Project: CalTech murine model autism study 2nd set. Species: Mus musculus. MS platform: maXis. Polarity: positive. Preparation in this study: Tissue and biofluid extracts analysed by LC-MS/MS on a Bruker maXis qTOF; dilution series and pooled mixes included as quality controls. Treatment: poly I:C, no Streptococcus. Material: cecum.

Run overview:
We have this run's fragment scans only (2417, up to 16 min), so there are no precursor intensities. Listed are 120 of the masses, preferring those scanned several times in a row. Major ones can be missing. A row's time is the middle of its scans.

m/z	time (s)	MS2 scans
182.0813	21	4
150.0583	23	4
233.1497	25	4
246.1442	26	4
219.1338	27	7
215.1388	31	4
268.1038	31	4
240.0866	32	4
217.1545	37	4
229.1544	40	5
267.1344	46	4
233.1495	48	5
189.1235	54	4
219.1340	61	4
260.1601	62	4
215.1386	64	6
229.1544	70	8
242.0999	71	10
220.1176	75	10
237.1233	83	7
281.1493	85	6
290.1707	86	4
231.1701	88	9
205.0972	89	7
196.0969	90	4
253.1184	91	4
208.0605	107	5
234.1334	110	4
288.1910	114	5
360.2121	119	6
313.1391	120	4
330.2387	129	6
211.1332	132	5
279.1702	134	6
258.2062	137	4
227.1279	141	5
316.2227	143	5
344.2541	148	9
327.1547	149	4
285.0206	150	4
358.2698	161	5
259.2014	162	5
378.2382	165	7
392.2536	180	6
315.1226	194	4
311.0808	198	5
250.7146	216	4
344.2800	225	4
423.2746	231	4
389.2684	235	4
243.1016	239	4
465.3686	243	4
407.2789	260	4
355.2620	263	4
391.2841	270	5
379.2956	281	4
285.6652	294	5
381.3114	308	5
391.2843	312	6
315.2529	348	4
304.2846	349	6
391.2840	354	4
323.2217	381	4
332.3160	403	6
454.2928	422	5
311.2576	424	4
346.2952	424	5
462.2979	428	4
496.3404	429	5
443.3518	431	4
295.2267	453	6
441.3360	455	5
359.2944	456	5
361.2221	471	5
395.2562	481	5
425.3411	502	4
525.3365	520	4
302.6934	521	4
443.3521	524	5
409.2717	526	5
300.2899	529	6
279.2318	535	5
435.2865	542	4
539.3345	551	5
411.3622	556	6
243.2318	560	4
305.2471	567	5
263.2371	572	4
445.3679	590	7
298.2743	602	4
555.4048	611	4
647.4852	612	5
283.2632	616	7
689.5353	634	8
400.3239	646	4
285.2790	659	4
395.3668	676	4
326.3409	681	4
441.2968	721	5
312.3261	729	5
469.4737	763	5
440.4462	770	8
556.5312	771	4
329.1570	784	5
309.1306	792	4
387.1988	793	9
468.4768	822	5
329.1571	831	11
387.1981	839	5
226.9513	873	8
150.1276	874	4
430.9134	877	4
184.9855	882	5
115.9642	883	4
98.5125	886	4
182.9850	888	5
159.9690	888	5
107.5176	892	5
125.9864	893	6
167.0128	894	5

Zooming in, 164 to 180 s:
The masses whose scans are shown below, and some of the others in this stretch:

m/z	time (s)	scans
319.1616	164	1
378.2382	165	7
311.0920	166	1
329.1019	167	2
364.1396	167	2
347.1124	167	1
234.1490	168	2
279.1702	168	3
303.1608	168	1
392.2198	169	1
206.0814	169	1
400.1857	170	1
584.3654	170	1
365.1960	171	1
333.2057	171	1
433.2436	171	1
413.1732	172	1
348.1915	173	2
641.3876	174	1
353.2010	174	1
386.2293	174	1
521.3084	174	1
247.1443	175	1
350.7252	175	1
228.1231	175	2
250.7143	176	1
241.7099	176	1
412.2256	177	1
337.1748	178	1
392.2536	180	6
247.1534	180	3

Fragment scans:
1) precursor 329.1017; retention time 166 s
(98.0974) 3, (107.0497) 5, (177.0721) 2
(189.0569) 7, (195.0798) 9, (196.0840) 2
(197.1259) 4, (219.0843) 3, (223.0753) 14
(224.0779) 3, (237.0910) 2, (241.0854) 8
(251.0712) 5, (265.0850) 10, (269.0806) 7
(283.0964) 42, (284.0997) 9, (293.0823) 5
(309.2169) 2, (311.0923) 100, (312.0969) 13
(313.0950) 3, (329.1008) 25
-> Assigned product ions: 311.0923 C18H15O5+, 283.0964 C17H15O4+, 223.0753 C15H11O2+. Ion formula C18H17O6+; adduct and structure open.

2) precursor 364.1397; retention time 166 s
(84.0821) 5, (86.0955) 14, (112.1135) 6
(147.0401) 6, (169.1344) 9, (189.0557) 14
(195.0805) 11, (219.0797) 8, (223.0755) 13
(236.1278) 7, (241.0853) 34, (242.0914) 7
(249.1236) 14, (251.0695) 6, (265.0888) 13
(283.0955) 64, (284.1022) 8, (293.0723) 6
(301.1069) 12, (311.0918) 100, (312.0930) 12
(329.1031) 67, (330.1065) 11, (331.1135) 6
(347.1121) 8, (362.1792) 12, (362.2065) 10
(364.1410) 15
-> Peaks explained: 329.1031 C18H17O6+, 311.0918 C18H15O5+. C18H22NO7+; most likely C18H18O7 as [M+NH4]+. No structure assigned.

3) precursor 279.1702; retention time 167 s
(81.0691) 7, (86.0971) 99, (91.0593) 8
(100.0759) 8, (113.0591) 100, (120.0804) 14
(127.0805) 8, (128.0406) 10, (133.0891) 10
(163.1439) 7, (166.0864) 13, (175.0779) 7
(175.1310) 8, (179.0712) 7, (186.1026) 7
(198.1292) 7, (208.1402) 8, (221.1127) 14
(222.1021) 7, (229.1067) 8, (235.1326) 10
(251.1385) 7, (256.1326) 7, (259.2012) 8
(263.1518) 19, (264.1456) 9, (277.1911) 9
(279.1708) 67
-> Fragments: 120.0804 C8H10N+, 113.0591 C6H9O2+, 86.0971 C5H12N+. C15H23N2O3+; most likely C15H22N2O3 as [M+H]+. No structure assigned. Likely class: Carboxylic acids and derivatives.
Ranked candidates for C15H22N2O3 [M+H]+:
tolycaine, CCN(CC)CC(=O)Nc1c(C)cccc1C(=O)OC, p=27%
H-Leu-Phe-OH, CC(C)CC(N)C(=O)NC(Cc1ccccc1)C(=O)O, p=16%
H-Ile-Phe, CCC(C)C(N)C(=O)NC(Cc1ccccc1)C(=O)O, p=8%
other, p=49%

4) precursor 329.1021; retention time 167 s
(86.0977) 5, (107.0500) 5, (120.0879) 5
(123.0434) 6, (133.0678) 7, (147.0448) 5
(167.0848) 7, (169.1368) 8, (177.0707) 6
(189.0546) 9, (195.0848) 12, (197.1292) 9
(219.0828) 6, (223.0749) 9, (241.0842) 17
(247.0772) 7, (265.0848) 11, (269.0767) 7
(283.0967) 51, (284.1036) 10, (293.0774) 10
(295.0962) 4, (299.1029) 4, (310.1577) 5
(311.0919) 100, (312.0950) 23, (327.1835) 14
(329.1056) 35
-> Elutes with scan 2, and the two masses fit one molecule, C18H18O7, as [M+NH4]+ there and [M+H-H2O]+ here. That would make the ion C18H17O6+.

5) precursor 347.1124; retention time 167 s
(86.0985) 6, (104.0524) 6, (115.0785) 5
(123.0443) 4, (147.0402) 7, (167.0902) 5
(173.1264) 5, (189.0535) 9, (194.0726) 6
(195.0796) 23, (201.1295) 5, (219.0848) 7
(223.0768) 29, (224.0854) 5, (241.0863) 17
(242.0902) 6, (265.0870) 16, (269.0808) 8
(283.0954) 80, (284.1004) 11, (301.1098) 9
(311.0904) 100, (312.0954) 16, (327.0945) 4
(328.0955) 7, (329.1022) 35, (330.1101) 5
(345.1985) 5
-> Comes out with scan 2, and the two masses fit one molecule, C18H18O7, as [M+NH4]+ there and [M+H]+ here. That would make the ion C18H19O7+.

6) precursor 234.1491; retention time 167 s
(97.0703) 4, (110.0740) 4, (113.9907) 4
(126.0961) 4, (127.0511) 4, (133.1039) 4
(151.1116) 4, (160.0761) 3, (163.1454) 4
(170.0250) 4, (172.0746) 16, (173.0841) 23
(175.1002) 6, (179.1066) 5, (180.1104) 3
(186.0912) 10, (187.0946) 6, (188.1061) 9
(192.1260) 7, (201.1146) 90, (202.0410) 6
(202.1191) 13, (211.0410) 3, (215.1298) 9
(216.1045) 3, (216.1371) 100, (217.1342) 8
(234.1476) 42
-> Ion formula C14H20NO2+; adduct and structure open. This scan alone may not settle the call.

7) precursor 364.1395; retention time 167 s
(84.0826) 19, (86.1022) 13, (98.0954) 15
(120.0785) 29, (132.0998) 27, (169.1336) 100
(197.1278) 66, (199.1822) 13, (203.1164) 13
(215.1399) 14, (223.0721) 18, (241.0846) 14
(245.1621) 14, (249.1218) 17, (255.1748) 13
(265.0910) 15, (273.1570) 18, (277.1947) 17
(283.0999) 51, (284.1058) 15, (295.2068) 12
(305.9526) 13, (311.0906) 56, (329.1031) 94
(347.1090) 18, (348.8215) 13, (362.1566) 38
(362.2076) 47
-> Neutral losses: H2O + NH3 to 329.1031. Ion formula C18H22NO7+; adduct and structure open. This scan alone may not settle the call. Much of the strong signal is not assigned to this ion.

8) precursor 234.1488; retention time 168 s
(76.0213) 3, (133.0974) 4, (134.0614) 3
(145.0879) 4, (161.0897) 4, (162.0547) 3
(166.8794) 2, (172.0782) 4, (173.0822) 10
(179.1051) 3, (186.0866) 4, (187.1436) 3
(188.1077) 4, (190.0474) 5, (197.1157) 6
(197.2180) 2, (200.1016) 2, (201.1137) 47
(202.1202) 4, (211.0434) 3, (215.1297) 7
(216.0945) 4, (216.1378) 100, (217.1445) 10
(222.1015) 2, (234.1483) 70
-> Neutral losses: H2O to 216.1378. Ion formula C14H20NO2+; adduct and structure open. This scan alone may not settle the call.

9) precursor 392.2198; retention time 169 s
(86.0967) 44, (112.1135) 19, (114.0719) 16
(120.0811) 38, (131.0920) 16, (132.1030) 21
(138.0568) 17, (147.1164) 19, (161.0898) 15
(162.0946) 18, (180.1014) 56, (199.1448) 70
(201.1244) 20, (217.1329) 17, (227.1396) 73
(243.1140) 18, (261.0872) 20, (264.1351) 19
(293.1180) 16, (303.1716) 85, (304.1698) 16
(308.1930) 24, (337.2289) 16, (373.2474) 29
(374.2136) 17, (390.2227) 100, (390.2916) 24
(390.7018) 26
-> Low-mass fragments fit 147.1164 C11H15+, 120.0811 C8H10N+, 86.0967 C5H12N+. Formula: undetermined. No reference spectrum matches.

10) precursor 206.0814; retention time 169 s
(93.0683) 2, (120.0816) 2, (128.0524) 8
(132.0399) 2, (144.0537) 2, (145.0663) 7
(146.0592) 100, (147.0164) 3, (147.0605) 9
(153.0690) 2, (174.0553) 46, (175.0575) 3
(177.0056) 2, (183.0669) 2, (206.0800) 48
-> Neutral losses: CH4O to 174.0553, C2H4O2 to 146.0592. Best ion formula, uncertain: C11H12NO3+. This scan alone may not settle the call.

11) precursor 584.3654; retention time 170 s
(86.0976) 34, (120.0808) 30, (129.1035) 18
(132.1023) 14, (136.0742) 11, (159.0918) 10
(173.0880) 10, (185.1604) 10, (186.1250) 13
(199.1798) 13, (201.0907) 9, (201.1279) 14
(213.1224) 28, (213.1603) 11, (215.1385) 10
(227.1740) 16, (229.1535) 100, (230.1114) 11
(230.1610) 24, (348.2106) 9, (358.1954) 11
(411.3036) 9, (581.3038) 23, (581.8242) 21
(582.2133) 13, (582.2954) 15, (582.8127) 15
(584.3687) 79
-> Fragment formulas: 230.1610 C9H20N5O2+, 213.1224 C10H17N2O3+, 132.1023 C6H14NO2+, 120.0808 C8H10N+. Best ion formula, uncertain: C28H50N5O8+.
Ranked candidates for C28H49N5O8 [M+H]+:
CCC(CC)NC(=O)NC(C(=O)N1CCCCC1C(=O)NC(CC(=O)O)C(=O)NC(CC(C)C)C(=O)O)C(C)(C)C, p=8%
CCC(C)C(NC(=O)C1CCCN1C(=O)C(NC(=O)C(CC(C)C)NC(=O)C(N)CCC(=O)O)C(C)CC)C(=O)O (in silico), p=5%
CCC(C)C(NC(=O)C1CCCN1C(=O)C(CC(C)C)NC(=O)C(CC(C)C)NC(=O)CCC(N)C(=O)O)C(=O)O (in silico), p=3%
other, p=84%

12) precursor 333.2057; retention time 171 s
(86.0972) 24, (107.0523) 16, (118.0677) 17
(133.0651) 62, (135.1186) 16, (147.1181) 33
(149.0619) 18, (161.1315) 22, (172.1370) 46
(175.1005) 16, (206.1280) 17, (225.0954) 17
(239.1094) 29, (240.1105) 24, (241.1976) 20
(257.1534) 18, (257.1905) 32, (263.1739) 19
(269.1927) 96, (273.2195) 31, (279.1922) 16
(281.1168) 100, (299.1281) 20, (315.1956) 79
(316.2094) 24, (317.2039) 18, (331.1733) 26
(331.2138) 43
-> Neutral losses: H2O to 315.1956. Formula: undetermined. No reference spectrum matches.

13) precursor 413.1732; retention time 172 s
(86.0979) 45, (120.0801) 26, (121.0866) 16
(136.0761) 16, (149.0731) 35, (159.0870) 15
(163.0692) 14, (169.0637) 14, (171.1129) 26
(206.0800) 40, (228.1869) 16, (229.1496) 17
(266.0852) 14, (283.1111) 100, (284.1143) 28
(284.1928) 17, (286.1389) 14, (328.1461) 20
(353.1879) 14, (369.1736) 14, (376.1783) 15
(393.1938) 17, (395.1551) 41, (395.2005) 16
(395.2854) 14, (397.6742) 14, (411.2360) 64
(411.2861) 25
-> Ion formula C19H29N2O6S+; adduct and structure open. This scan alone may not settle the call.

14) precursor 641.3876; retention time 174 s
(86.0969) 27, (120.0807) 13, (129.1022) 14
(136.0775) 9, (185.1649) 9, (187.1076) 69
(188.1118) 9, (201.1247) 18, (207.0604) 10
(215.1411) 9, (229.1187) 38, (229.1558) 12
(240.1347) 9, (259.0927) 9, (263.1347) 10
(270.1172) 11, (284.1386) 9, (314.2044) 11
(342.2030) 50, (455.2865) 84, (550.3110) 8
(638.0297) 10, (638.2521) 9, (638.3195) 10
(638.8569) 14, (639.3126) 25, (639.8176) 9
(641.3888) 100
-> Low-mass fragments fit 129.1022 C6H13N2O+, 120.0807 C8H10N+, 86.0969 C5H12N+. Formula: undetermined. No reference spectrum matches.

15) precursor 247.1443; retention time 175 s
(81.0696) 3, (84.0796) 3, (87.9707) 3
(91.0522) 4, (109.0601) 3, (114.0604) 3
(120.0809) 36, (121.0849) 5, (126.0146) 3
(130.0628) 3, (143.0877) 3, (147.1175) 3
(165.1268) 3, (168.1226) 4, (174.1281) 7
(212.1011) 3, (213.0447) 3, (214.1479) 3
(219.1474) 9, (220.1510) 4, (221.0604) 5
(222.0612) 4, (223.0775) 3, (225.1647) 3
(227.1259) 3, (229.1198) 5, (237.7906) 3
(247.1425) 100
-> Low-mass fragments fit 174.1281 C12H16N+, 120.0809 C8H10N+, 81.0696 C6H9+. Formula: undetermined. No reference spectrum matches.

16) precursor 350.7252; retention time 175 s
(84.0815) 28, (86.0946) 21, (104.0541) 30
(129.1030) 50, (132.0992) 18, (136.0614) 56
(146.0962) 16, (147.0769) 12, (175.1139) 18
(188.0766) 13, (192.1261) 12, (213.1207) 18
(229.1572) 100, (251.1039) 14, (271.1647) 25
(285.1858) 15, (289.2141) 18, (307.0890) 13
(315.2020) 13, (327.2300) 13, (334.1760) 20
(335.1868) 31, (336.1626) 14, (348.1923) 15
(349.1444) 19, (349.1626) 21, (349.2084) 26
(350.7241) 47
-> Low-mass fragments fit 147.0769 C5H11N2O3+, 146.0962 C10H12N+, 136.0614 C5H6N5+. Formula: undetermined. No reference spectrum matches.

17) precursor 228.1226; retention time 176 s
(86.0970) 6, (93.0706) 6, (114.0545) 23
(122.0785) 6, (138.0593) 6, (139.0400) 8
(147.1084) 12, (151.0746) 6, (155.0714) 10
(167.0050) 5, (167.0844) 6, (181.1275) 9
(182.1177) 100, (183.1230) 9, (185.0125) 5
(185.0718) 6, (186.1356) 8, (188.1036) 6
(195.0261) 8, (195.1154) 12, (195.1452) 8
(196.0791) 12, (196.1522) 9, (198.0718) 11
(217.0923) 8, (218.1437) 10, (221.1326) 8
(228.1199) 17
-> Neutral losses: CH2O2 to 182.1177. Fragment formulas: 182.1177 C10H16NO2+, 114.0545 C5H8NO2+. C11H18NO4+; most likely C11H17NO4 as [M+H]+. No structure assigned. Likely class: Carboxylic acids and derivatives.

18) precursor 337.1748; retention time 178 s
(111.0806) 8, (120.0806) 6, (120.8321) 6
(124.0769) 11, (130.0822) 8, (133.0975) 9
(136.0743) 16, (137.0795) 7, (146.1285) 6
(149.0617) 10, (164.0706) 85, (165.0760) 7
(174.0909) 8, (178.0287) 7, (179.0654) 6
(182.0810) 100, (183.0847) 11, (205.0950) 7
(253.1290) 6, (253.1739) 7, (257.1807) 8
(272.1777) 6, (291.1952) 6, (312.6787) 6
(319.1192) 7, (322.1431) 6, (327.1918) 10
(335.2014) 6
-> Low-mass fragments fit 146.1285 C6H16N3O+, 133.0975 C5H13N2O2+, 120.0806 C8H10N+, 111.0806 C7H11O+. Formula: undetermined. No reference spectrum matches.

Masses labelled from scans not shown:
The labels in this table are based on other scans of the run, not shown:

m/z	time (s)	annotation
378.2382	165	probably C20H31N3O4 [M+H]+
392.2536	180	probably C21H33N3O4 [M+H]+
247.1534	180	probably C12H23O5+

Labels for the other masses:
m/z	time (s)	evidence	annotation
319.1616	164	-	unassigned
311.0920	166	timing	probably [M+H-2H2O]+ of the molecule that gives 347.1124 (C18H18O7)
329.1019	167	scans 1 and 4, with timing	probably [M+H-H2O]+ of the molecule that gives 347.1124 (C18H18O7)
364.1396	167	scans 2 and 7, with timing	probably [M+NH4]+ of the molecule that gives 347.1124 (C18H18O7)
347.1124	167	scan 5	probably C18H18O7 [M+H]+
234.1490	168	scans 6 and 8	probably C14H20NO2+
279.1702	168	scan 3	probably C15H22N2O3 [M+H]+
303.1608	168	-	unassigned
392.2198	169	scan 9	unassigned
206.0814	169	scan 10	tentatively C11H12NO3+
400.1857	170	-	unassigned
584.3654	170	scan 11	tentatively C28H50N5O8+
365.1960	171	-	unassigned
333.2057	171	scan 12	unassigned
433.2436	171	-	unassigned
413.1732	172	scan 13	probably C19H29N2O6S+
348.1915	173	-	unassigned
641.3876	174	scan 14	unassigned
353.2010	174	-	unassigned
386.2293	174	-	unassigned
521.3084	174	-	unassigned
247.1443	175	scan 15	unassigned
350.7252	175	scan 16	unassigned
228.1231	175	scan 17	probably C11H17NO4 [M+H]+
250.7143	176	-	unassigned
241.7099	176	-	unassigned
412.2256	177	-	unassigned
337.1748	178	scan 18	unassigned

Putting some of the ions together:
- At 167 s, 4 masses probably come from one molecule, C18H18O7: 347.1124 [M+H]+, 364.1396 [M+NH4]+, 329.1019 [M+H-H2O]+ and 311.0920 [M+H-2H2O]+.